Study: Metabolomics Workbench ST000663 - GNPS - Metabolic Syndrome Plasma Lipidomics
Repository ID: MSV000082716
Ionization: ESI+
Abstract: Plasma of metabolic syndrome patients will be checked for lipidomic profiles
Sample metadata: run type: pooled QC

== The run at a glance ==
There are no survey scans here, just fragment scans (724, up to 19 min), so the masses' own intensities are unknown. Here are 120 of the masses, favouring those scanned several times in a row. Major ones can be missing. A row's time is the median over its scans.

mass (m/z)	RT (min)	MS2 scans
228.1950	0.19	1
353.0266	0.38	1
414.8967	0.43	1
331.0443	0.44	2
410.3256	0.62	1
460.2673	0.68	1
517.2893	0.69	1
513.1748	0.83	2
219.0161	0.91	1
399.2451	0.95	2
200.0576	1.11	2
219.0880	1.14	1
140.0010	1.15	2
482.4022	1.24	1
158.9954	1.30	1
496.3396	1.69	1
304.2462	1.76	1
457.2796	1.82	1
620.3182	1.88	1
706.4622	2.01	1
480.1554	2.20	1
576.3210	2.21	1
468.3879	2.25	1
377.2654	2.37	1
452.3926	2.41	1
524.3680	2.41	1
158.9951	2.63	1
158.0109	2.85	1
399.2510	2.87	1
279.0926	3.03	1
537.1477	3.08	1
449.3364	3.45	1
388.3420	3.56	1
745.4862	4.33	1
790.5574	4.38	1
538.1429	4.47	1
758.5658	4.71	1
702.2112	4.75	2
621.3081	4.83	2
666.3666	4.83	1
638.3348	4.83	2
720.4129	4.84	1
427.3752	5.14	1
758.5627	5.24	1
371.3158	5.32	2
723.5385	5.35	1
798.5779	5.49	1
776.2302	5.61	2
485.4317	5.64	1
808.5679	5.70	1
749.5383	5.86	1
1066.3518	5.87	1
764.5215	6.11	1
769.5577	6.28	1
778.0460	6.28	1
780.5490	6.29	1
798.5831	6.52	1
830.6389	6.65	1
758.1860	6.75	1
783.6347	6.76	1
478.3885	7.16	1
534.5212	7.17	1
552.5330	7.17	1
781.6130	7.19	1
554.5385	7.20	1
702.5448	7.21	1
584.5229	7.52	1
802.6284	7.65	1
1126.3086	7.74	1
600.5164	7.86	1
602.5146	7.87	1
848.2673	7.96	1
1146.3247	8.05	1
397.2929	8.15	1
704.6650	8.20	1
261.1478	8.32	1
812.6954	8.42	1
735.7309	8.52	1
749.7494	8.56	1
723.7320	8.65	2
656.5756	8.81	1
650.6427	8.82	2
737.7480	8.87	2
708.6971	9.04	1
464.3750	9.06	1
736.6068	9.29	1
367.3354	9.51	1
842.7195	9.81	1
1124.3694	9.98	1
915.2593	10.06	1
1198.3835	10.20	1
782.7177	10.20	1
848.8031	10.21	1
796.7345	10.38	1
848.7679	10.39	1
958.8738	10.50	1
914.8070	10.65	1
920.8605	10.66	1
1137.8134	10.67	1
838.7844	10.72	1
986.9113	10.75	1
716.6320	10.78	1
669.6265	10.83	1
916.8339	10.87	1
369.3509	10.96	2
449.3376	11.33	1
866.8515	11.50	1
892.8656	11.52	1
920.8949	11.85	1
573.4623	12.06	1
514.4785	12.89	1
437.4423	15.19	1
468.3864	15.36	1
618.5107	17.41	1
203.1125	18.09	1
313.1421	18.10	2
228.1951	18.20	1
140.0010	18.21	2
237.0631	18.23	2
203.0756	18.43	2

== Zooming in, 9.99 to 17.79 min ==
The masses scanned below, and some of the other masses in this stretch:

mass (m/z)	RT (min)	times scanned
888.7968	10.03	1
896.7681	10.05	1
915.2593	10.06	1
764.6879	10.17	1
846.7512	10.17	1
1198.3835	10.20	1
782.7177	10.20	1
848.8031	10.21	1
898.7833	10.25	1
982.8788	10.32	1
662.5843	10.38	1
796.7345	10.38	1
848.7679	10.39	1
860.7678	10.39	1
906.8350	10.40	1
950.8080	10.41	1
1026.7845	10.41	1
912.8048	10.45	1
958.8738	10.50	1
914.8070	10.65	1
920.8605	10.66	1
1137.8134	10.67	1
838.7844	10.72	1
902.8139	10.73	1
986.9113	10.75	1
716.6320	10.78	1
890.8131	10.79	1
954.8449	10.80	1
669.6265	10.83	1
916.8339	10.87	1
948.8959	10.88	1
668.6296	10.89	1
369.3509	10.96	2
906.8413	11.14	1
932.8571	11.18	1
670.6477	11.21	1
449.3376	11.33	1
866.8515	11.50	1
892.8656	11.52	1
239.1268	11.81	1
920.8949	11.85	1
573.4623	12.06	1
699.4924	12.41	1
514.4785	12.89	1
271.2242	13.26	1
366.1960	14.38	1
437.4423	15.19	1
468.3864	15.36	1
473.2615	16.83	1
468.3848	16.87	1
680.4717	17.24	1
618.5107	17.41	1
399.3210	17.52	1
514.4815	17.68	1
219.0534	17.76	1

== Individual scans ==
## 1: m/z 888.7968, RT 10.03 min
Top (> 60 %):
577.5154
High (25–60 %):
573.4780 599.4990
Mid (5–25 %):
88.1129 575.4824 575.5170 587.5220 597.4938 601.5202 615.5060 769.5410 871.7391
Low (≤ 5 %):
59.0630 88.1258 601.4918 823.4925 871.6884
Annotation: The ion is C56H106NO6+. Confidence 0.94. Likely class: Glycerolipids.
Fragment ions:
573.4780 C36H63NO4+•
577.5154 C37H69O4+
587.5220 C35H71O6+
601.5202 C39H69O4+

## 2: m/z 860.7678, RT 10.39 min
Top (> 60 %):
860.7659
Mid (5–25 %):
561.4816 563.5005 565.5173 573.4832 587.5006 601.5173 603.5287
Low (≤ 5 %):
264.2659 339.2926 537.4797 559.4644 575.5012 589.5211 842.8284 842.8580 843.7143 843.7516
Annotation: The ion is C54H102NO6+. Confidence 1.00.
Fragment ions:
559.4644 C35H61NO4+•
563.5005 C36H67O4+
565.5173 C36H69O4+
575.5012 C37H67O4+
587.5006 C38H67O4+
589.5211 C38H69O4+
601.5173 C39H69O4+
860.7659 C54H102NO6+ precursor

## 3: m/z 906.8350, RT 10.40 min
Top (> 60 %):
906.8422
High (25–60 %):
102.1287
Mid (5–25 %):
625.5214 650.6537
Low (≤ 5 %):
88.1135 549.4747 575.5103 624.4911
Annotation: Ion formula probably C57H110NO6+. What was isolated is the M+2 isotope of that ion. Confidence 0.59.

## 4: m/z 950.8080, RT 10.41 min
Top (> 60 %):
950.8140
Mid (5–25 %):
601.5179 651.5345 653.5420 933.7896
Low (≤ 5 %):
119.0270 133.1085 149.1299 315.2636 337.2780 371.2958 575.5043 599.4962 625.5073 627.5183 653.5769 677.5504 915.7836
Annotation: The ion is C61H108NO6+. Confidence 0.99. Likely class: Glycerolipids.
Fragment ions:
371.2958 C25H39O2+
575.5043 C37H67O4+
601.5179 C39H69O4+
651.5345 C43H71O4+
653.5420 C42H71NO4+•
677.5504 C45H73O4+
915.7836 C61H103O5+ (loss of H2O + NH3)
933.7896 C61H105O6+ (loss of NH3)
950.8140 C61H108NO6+ precursor

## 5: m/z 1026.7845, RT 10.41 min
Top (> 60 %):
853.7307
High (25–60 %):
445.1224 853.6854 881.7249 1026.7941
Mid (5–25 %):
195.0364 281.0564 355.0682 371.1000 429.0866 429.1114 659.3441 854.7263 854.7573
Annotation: Reads as siloxane background ion. A better scan would help confirm this. Confidence 0.93.

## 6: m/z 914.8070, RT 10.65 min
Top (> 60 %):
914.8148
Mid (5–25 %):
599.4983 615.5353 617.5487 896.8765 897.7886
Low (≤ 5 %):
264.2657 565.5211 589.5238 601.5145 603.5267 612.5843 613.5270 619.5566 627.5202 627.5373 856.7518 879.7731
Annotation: Ion formula probably C58H108NO6+.
Fragment ions:
565.5211 C36H69O4+
615.5353 C40H71O4+
617.5487 C40H73O4+
619.5566 C39H73NO4+•
627.5373 C41H71O4+
897.7886 C58H105O6+ (loss of NH3)
914.8148 C58H108NO6+ precursor

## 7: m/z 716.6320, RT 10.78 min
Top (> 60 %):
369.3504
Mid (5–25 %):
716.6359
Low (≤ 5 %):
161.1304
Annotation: cholesteryl ester; CE 22:5; C49H78O2; [M+NH4]+. The chain is known only by its carbons and double bonds.
Fragment ions:
369.3504 C27H45+
716.6359 C49H82NO2+ precursor

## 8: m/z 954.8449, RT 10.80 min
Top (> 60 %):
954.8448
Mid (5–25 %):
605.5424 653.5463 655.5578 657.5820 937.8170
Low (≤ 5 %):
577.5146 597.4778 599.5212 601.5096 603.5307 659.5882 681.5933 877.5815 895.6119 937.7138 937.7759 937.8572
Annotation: The ion is C61H112NO6+. Confidence 0.98. Likely class: Glycerolipids.
Fragment ions:
597.4778 C38H63NO4+•
599.5212 C36H71O6+
601.5096 C38H67NO4+•
605.5424 C38H71NO4+•
653.5463 C43H73O4+
655.5578 C42H73NO4+•
657.5820 C43H77O4+
659.5882 C42H77NO4+•
937.8170 C61H109O6+ (loss of NH3)
954.8448 C61H112NO6+ precursor

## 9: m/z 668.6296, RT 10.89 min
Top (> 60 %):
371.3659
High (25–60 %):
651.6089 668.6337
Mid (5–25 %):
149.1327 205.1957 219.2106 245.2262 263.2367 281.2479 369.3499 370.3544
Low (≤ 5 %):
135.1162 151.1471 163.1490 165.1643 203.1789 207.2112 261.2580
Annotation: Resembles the [M+NH4]+ spectrum of CE 18:2 (m/z 666.6184); the precursor differs by +H2. That gives C45H78O2 ([M+NH4]+). The formula is firmer than the structure.
Fragment ions:
135.1162 C10H15+
149.1327 C11H17+
151.1471 C11H19+
163.1490 C12H19+
165.1643 C12H21+
203.1789 C15H23+
205.1957 C15H25+
219.2106 C16H27+
245.2262 C18H29+
261.2580 C19H33+
369.3499 C27H45+
371.3659 C27H47+
668.6337 C45H82NO2+ precursor

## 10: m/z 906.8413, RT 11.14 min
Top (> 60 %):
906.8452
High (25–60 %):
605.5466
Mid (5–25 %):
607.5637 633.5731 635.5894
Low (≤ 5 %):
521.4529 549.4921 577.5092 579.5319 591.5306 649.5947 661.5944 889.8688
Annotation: The ion is C57H112NO6+. Confidence 1.00. Likely class: Glycerolipids.
Fragment ions:
549.4921 C35H65O4+
605.5466 C39H73O4+
607.5637 C39H75O4+
633.5731 C40H75NO4+•
906.8452 C57H112NO6+ precursor

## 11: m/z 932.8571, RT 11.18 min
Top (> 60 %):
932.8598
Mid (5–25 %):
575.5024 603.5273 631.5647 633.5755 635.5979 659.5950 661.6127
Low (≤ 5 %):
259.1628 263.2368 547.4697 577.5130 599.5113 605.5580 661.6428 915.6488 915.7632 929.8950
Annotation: The ion is C59H114NO6+. Confidence 1.00.
Fragment ions:
263.2368 C18H31O+
547.4697 C35H63O4+
575.5024 C37H67O4+
603.5273 C38H69NO4+•
631.5647 C41H75O4+
635.5979 C41H79O4+
659.5950 C43H79O4+
661.6127 C43H81O4+
932.8598 C59H114NO6+ precursor

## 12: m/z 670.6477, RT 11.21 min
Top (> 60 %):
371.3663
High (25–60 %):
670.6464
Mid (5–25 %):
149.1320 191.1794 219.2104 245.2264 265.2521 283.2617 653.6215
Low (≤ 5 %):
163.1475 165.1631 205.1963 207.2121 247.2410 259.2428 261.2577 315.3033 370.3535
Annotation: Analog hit: CE 18:1 | [M+NH4]+ | delta +2.0157 | +H2. So [M+NH4]+ of C45H80O2. Likely change: two more hydrogens (a reduced form). The link is tentative.
Fragment ions:
149.1320 C11H17+
163.1475 C12H19+
165.1631 C12H21+
191.1794 C14H23+
205.1963 C15H25+
207.2121 C15H27+
219.2104 C16H27+
245.2264 C18H29+
247.2410 C18H31+
259.2428 C19H31+
261.2577 C19H33+
371.3663 C27H47+
670.6464 C45H84NO2+ precursor

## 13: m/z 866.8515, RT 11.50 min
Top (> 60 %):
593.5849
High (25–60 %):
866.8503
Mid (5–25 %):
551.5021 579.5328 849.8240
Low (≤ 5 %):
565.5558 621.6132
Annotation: Ion formula probably C55H112NO5+.
Fragment ions:
593.5849 C39H77O3+
849.8240 C55H109O5+ (loss of NH3)
866.8503 C55H112NO5+ precursor

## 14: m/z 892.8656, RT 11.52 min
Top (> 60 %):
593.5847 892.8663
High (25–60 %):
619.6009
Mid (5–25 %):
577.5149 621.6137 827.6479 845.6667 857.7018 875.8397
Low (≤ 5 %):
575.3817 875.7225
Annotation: Ion formula probably C57H114NO5+.
Fragment ions:
593.5847 C39H77O3+
619.6009 C41H79O3+
875.8397 C57H111O5+ (loss of NH3)
892.8663 C57H114NO5+ precursor

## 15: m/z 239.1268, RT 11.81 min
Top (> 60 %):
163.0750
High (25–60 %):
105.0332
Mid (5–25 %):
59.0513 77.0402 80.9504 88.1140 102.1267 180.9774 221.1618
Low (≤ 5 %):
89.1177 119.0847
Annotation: Candidate ion formulas, none certain: C13H19O4+, score 0.58. The first would be C13H18O4 as [M+H]+. Assuming C13H19O4+: peaks explained: 163.0750 C10H11O2+, 105.0332 C7H5O+.

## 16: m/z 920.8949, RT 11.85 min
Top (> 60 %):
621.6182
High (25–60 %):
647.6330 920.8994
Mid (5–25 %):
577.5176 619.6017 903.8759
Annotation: Ion formula probably C59H118NO5+.
Fragment ions:
619.6017 C41H79O3+
621.6182 C41H81O3+
647.6330 C43H83O3+
903.8759 C59H115O5+ (loss of NH3)
920.8994 C59H118NO5+ precursor

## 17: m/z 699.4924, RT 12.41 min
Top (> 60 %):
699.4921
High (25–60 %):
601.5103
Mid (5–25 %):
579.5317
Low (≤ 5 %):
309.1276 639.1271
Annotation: The ion is C37H73NaO8P+. A better scan would help confirm this.

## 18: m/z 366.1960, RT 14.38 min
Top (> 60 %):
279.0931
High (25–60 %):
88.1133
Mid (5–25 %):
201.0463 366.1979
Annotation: Candidate ion formulas, none certain: C25H24N3+, score 0.36. Fragments with one fitting formula: 88.1133 C5H14N+.

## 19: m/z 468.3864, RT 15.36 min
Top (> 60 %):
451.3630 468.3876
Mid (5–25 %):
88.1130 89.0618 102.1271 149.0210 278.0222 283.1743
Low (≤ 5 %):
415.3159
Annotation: Losses from the precursor: NH3 to 451.3630. Fragments with one fitting formula: 102.1271 C6H16N+, 88.1130 C5H14N+.

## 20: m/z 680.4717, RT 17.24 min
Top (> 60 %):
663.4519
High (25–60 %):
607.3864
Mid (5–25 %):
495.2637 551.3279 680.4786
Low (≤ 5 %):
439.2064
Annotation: Likely Tris(2,4-di-tert-butylphenyl)phosphate, CC(C)(C)c1ccc(OP(=O)(Oc2ccc(C(C)(C)C)cc2C(C)(C)C)Oc2ccc(C(C)(C)C)cc2C(C)(C)C)c(C(C)(C)C)c1 or a close isomer (C42H63O4P, [M+NH4]+). Confidence 0.78.
Fragment ions:
495.2637 C30H40O4P+
551.3279 C34H48O4P+
663.4519 C42H64O4P+ (loss of NH3)
680.4786 C42H67NO4P+ precursor
Structure candidates for C42H63O4P [M+NH4]+, most likely first:
0.36 Tris(2,4-di-tert-butylphenyl)phosphate, CC(C)(C)c1ccc(OP(=O)(Oc2ccc(C(C)(C)C)cc2C(C)(C)C)Oc2ccc(C(C)(C)C)cc2C(C)(C)C)c(C(C)(C)C)c1
0.04 tris(3,5-ditert-butylphenyl) phosphate, CC(C)(C)c1cc(OP(=O)(Oc2cc(C(C)(C)C)cc(C(C)(C)C)c2)Oc2cc(C(C)(C)C)cc(C(C)(C)C)c2)cc(C(C)(C)C)c1
0.60 something else

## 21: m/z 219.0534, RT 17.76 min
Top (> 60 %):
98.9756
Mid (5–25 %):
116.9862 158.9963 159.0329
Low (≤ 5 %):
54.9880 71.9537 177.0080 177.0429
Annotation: Reads as metal adduct ion. Confidence 0.60.

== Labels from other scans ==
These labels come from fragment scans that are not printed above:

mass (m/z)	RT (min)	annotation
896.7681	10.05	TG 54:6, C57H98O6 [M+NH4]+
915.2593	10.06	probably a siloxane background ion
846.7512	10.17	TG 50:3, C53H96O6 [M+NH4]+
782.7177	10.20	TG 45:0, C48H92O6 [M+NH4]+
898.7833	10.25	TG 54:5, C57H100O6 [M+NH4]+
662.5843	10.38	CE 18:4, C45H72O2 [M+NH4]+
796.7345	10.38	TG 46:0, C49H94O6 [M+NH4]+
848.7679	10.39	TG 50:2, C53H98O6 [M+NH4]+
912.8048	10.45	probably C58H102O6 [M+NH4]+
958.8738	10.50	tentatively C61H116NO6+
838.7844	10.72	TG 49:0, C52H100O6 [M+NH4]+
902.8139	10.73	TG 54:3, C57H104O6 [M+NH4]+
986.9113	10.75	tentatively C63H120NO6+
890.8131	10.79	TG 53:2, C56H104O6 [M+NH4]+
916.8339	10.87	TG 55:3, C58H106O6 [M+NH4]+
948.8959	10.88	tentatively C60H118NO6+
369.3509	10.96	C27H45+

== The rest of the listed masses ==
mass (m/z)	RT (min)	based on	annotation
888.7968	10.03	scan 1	C56H106NO6+
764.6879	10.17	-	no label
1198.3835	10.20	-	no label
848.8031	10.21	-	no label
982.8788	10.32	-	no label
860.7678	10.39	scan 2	C54H102NO6+
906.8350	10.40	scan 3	perhaps an isotope peak of C57H110NO6+
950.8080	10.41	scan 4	C61H108NO6+
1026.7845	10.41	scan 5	probably a siloxane background ion
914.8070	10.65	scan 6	tentatively C58H108NO6+
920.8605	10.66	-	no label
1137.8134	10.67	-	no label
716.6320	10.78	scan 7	CE 22:5, C49H78O2 [M+NH4]+
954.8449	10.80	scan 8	C61H112NO6+
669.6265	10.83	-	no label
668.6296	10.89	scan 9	probably C45H78O2 [M+NH4]+
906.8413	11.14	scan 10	C57H112NO6+
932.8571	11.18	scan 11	C59H114NO6+
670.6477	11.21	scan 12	probably C45H80O2 [M+NH4]+
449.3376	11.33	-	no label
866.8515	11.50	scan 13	tentatively C55H112NO5+
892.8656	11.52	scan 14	tentatively C57H114NO5+
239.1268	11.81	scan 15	no label
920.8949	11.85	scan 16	tentatively C59H118NO5+
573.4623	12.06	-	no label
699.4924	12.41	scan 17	probably C37H73NaO8P+
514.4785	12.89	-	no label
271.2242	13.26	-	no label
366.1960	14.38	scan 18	no label
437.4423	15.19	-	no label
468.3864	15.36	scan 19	no label
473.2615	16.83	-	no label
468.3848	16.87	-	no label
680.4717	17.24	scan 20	likely Tris(2,4-di-tert-butylphenyl)phosphate or an isomer, C42H63O4P [M+NH4]+, usually a lab contaminant
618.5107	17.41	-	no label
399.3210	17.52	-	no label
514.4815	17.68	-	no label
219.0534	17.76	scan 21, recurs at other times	probably a metal adduct ion (perhaps background, or a peak's tail)